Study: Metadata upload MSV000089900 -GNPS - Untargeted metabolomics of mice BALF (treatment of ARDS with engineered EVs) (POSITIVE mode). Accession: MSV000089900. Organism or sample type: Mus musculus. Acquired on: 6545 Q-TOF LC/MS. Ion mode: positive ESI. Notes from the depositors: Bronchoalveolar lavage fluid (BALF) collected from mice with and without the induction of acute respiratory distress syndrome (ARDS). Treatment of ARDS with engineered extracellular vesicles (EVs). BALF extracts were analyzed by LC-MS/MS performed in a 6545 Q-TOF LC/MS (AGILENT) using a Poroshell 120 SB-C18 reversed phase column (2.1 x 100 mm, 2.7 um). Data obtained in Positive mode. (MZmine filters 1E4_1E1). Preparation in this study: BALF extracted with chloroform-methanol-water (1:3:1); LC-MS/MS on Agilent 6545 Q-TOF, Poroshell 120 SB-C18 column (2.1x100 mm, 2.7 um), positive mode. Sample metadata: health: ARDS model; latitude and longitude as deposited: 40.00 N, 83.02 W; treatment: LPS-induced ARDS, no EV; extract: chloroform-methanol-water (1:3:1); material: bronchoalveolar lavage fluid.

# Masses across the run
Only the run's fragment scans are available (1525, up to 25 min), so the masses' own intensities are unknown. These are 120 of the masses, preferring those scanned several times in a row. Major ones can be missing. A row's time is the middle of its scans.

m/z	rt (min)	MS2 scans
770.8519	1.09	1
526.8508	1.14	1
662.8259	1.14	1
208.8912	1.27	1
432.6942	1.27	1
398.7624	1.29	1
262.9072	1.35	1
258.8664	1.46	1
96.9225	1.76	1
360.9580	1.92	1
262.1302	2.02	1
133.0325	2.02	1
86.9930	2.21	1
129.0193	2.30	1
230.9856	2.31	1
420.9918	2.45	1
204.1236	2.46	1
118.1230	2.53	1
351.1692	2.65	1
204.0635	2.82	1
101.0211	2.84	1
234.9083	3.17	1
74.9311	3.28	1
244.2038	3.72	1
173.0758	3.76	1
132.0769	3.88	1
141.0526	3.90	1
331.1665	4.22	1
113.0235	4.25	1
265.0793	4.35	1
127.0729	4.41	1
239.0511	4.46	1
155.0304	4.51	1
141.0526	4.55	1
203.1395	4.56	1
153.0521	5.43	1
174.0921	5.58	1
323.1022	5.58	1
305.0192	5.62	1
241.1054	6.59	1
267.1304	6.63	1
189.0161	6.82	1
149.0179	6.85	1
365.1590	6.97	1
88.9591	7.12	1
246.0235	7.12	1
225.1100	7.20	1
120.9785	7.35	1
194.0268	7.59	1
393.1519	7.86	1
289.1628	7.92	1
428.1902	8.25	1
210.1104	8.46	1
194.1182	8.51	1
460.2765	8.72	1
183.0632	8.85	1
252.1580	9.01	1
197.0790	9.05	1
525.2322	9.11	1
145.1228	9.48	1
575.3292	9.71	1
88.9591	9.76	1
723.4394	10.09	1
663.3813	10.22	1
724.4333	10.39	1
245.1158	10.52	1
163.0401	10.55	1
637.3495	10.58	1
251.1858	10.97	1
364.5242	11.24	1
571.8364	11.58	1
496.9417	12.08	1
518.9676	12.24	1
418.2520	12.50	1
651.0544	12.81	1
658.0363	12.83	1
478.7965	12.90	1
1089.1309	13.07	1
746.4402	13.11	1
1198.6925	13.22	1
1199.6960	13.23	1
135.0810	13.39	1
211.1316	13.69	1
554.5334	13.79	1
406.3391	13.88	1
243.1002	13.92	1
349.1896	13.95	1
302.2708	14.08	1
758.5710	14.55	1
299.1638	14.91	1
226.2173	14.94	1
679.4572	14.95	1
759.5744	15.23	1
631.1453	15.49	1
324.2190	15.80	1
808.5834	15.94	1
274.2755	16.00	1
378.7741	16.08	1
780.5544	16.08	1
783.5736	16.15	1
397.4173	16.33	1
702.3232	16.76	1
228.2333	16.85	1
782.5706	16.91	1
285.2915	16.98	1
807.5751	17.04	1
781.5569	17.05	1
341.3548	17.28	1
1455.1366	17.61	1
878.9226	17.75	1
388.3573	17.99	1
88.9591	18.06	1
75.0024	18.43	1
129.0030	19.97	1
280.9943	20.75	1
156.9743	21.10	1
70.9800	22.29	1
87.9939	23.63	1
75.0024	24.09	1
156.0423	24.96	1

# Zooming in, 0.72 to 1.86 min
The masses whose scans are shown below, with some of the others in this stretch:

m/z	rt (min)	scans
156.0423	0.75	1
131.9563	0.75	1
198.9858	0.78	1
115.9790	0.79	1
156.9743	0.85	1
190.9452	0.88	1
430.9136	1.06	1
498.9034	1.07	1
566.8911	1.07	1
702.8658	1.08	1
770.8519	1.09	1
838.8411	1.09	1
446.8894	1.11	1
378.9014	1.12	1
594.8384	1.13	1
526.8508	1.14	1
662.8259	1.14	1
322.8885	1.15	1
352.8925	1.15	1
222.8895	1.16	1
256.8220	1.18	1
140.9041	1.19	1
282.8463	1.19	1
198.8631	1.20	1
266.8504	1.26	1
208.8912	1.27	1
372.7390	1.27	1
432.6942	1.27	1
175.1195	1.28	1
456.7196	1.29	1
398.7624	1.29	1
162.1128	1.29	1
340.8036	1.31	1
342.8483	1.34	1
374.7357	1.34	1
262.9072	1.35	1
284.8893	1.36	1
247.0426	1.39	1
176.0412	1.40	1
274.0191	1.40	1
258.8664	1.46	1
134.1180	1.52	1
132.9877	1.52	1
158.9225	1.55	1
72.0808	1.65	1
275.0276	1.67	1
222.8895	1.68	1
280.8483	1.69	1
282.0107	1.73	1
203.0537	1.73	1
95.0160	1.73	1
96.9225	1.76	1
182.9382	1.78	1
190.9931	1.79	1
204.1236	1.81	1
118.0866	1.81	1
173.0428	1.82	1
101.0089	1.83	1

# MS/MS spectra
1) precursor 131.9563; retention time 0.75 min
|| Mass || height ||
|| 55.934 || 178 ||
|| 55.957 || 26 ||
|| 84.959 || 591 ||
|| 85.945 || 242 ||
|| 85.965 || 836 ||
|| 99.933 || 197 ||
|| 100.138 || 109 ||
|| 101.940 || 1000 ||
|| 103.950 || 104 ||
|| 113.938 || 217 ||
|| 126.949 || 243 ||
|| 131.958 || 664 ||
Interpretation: Reads as inorganic or metal-containing ion.

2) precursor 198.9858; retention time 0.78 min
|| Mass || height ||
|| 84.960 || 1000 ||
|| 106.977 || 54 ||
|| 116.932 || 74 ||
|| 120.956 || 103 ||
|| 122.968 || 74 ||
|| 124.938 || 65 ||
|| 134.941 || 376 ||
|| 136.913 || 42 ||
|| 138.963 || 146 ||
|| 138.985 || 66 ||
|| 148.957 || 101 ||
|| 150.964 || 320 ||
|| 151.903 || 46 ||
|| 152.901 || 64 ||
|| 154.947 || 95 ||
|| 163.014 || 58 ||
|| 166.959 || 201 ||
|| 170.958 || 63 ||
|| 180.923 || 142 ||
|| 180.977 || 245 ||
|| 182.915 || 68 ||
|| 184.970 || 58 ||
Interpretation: Reads as inorganic or metal-containing ion.

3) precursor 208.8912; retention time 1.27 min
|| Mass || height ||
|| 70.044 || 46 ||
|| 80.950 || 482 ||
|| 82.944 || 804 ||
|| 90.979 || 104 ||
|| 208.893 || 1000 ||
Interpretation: Reads as inorganic or metal-containing ion.

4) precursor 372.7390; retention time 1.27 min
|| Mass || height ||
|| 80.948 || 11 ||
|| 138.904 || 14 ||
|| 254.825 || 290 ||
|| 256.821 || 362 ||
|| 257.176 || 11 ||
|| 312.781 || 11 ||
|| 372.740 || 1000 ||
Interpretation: Reads as inorganic or metal-containing ion.

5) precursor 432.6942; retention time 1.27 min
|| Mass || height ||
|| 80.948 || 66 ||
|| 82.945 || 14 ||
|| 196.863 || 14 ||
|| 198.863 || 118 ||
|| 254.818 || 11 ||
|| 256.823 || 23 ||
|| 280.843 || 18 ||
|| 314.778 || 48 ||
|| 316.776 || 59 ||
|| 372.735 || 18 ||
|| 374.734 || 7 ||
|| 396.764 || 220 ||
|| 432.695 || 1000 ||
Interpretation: Reads as inorganic or metal-containing ion.

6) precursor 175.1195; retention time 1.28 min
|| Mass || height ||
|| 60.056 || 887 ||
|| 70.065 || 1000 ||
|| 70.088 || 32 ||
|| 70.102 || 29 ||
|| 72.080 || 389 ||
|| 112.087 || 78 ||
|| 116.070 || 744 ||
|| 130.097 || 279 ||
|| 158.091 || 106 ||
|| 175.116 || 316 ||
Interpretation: Putatively Arginine (C6H14N4O2, [M+H]+): N=C(N)NCCCC(N)C(=O)O

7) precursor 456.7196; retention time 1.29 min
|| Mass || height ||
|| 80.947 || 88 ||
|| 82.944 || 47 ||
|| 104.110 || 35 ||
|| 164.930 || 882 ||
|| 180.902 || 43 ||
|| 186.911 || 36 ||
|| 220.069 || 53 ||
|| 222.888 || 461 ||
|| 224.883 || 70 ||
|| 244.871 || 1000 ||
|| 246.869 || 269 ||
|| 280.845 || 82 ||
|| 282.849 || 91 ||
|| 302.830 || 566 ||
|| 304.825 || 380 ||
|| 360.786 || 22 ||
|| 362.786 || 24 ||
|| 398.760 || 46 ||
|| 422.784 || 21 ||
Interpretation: Reads as inorganic or metal-containing ion.

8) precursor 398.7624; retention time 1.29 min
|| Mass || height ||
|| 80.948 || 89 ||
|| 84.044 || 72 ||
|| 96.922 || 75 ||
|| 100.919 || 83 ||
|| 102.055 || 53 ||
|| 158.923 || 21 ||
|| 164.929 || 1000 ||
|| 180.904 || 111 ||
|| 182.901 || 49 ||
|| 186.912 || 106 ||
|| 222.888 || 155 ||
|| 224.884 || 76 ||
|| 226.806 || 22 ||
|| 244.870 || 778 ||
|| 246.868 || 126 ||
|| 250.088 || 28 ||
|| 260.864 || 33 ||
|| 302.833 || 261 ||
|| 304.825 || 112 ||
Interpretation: Reads as inorganic or metal-containing ion.

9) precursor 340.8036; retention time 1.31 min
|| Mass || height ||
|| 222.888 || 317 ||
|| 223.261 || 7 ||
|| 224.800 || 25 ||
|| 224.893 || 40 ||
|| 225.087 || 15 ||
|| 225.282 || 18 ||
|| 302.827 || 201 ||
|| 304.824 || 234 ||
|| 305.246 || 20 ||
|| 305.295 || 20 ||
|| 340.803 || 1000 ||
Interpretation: Reads as inorganic or metal-containing ion. This scan alone may not settle the call.

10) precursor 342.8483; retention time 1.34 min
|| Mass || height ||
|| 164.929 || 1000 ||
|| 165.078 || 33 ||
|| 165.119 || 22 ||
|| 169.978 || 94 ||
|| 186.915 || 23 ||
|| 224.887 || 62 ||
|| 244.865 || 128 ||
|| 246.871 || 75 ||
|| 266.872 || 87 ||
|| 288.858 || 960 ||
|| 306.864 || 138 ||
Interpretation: Reads as inorganic or metal-containing ion.

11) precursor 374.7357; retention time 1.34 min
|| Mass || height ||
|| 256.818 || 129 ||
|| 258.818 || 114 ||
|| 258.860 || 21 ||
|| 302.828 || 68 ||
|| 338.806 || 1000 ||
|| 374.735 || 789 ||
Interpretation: Reads as inorganic or metal-containing ion.

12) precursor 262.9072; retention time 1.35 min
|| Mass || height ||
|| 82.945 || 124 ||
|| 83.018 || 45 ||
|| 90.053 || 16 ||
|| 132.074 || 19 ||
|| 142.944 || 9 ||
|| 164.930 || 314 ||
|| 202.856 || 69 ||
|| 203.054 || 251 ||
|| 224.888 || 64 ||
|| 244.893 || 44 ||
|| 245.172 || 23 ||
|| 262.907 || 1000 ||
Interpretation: Reads as inorganic or metal-containing ion.

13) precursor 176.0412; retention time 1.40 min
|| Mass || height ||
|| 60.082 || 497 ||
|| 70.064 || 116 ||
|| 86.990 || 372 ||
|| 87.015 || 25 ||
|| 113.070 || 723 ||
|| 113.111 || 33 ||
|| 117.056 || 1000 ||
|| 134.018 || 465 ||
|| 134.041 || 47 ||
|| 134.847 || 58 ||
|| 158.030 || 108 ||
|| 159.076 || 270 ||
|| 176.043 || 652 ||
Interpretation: Precursor loses H2O to 158.030.

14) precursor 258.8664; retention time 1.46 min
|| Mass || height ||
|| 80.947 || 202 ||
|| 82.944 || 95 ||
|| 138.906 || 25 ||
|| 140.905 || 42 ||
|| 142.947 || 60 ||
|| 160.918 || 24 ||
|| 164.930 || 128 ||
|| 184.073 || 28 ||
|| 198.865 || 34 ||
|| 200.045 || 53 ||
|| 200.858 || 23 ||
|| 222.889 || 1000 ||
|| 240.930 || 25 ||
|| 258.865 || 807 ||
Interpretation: Reads as inorganic or metal-containing ion.

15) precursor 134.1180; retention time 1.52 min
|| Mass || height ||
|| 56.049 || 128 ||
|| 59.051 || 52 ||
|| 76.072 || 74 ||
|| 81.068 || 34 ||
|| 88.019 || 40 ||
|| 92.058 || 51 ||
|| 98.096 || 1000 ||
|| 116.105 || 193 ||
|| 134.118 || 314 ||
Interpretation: Precursor loses 2 H2O to 98.096. Tentatively Diisopropanolamine, CC(O)CNCC(C)O (C6H15NO2, [M+H]+). This scan alone may not settle the call.
Ranked candidates for C6H15NO2 [M+H]+: Diisopropanolamine, CC(O)CNCC(C)O: 0.64; 3-aminohexane-2,4-diol, CCC(O)C(N)C(C)O: 0.04; none of these: 0.32

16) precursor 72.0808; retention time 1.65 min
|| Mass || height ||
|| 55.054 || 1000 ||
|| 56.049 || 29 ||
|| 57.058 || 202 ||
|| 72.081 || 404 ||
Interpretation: Precursor loses NH3 to 55.054. Composition C4H10N+; not identified further. This scan alone may not settle the call.

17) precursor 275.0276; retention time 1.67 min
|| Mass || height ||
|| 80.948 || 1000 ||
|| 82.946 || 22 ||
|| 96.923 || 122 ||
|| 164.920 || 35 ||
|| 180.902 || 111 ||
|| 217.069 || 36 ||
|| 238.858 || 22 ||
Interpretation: Reads as inorganic or metal-containing ion.

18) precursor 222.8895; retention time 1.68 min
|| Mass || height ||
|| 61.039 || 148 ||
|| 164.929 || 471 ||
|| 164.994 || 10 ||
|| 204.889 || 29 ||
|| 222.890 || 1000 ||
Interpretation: Reads as inorganic or metal-containing ion.

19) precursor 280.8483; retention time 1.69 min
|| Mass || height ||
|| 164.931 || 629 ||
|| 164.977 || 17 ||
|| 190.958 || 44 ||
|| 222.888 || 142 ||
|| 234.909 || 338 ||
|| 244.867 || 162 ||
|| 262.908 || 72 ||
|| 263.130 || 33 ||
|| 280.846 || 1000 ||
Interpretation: Reads as inorganic or metal-containing ion.

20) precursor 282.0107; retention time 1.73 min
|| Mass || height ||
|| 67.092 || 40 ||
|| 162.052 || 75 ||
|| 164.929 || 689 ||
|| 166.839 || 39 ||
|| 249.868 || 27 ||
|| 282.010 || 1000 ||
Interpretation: Reads as inorganic or metal-containing ion.

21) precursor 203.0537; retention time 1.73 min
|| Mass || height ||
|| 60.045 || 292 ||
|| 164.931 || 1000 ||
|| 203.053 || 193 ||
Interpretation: Reads as inorganic or metal-containing ion. This scan alone may not settle the call.

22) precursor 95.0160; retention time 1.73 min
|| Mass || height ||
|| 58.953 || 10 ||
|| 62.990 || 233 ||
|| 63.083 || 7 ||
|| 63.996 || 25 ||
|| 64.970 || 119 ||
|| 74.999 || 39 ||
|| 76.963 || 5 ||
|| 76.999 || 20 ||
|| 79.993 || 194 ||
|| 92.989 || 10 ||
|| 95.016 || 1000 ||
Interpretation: Precursor loses CH4O to 62.990. Ion formula probably C2H7O2S+. The call may need more than this one scan.
Ranked candidates for C2H6O2S [M+H]+: Methylsulfonylmethane, CS(C)(=O)=O: 0.41; methyl methanesulfinate, COS(C)=O: 0.04; none of these: 0.55

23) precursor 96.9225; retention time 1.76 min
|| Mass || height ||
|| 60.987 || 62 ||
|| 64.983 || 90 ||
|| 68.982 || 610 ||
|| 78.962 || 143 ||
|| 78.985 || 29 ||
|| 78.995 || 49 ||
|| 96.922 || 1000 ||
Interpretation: Reads as inorganic or metal-containing ion.

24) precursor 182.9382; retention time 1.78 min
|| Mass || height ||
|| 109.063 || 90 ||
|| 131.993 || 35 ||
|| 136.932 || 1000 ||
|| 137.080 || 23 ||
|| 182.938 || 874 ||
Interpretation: Precursor loses CH2O2 to 136.932. Ion formula probably C5H2ClNaO2P+.

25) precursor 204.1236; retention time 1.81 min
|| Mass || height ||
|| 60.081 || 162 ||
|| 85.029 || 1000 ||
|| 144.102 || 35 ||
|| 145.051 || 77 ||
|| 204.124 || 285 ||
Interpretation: Composition C9H18NO4+; not identified further.

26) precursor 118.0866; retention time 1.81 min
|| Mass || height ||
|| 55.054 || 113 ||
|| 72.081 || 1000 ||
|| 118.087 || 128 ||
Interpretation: Composition C5H12NO2+; not identified further. Class: Carboxylic acids and derivatives.

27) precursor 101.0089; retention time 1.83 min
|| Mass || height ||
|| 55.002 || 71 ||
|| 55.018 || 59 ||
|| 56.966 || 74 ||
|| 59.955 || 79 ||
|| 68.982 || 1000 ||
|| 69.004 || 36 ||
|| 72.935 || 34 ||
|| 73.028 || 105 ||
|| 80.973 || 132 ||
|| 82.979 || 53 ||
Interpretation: Reads as inorganic or metal-containing ion.

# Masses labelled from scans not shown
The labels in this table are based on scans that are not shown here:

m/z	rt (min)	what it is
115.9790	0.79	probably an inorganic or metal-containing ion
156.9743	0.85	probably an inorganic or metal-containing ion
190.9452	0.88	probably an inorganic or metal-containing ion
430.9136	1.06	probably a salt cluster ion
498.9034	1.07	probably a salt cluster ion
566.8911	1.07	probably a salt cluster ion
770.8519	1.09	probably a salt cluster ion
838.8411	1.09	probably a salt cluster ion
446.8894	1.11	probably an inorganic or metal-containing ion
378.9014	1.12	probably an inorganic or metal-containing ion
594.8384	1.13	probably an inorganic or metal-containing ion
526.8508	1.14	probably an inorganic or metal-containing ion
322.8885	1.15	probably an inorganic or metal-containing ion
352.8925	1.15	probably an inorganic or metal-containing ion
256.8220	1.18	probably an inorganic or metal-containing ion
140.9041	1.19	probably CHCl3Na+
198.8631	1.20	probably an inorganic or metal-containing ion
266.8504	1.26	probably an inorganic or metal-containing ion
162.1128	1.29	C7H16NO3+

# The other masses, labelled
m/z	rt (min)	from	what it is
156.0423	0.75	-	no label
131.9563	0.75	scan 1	probably an inorganic or metal-containing ion
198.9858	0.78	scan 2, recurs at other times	probably an inorganic or metal-containing ion (perhaps background, or a peak's tail)
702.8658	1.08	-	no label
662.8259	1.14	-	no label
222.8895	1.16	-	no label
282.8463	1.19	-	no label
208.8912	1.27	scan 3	probably an inorganic or metal-containing ion
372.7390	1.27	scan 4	probably an inorganic or metal-containing ion
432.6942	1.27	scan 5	probably an inorganic or metal-containing ion
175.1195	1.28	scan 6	putatively Arginine, C6H14N4O2 [M+H]+
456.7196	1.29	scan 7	probably an inorganic or metal-containing ion
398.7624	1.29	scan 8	probably an inorganic or metal-containing ion
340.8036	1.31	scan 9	probably an inorganic or metal-containing ion
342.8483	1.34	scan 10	probably an inorganic or metal-containing ion
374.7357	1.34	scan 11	probably an inorganic or metal-containing ion
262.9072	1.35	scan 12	probably an inorganic or metal-containing ion
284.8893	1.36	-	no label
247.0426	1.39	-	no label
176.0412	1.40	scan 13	no label
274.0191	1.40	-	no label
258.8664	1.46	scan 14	probably an inorganic or metal-containing ion
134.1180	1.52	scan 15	tentatively Diisopropanolamine, C6H15NO2 [M+H]+, usually a lab contaminant
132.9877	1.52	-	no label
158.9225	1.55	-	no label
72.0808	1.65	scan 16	probably C4H10N+
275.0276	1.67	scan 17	probably an inorganic or metal-containing ion
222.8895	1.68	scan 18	probably an inorganic or metal-containing ion
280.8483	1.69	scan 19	probably an inorganic or metal-containing ion
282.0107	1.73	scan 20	probably an inorganic or metal-containing ion
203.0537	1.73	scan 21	probably an inorganic or metal-containing ion
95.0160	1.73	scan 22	tentatively C2H7O2S+
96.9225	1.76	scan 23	probably an inorganic or metal-containing ion
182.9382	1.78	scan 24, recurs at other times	tentatively C5H2ClNaO2P+ (perhaps background, or a peak's tail)
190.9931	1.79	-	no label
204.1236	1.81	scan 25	C9H18NO4+
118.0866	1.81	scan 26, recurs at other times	C5H12NO2+ (perhaps background, or a peak's tail)
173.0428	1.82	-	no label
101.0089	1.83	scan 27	probably an inorganic or metal-containing ion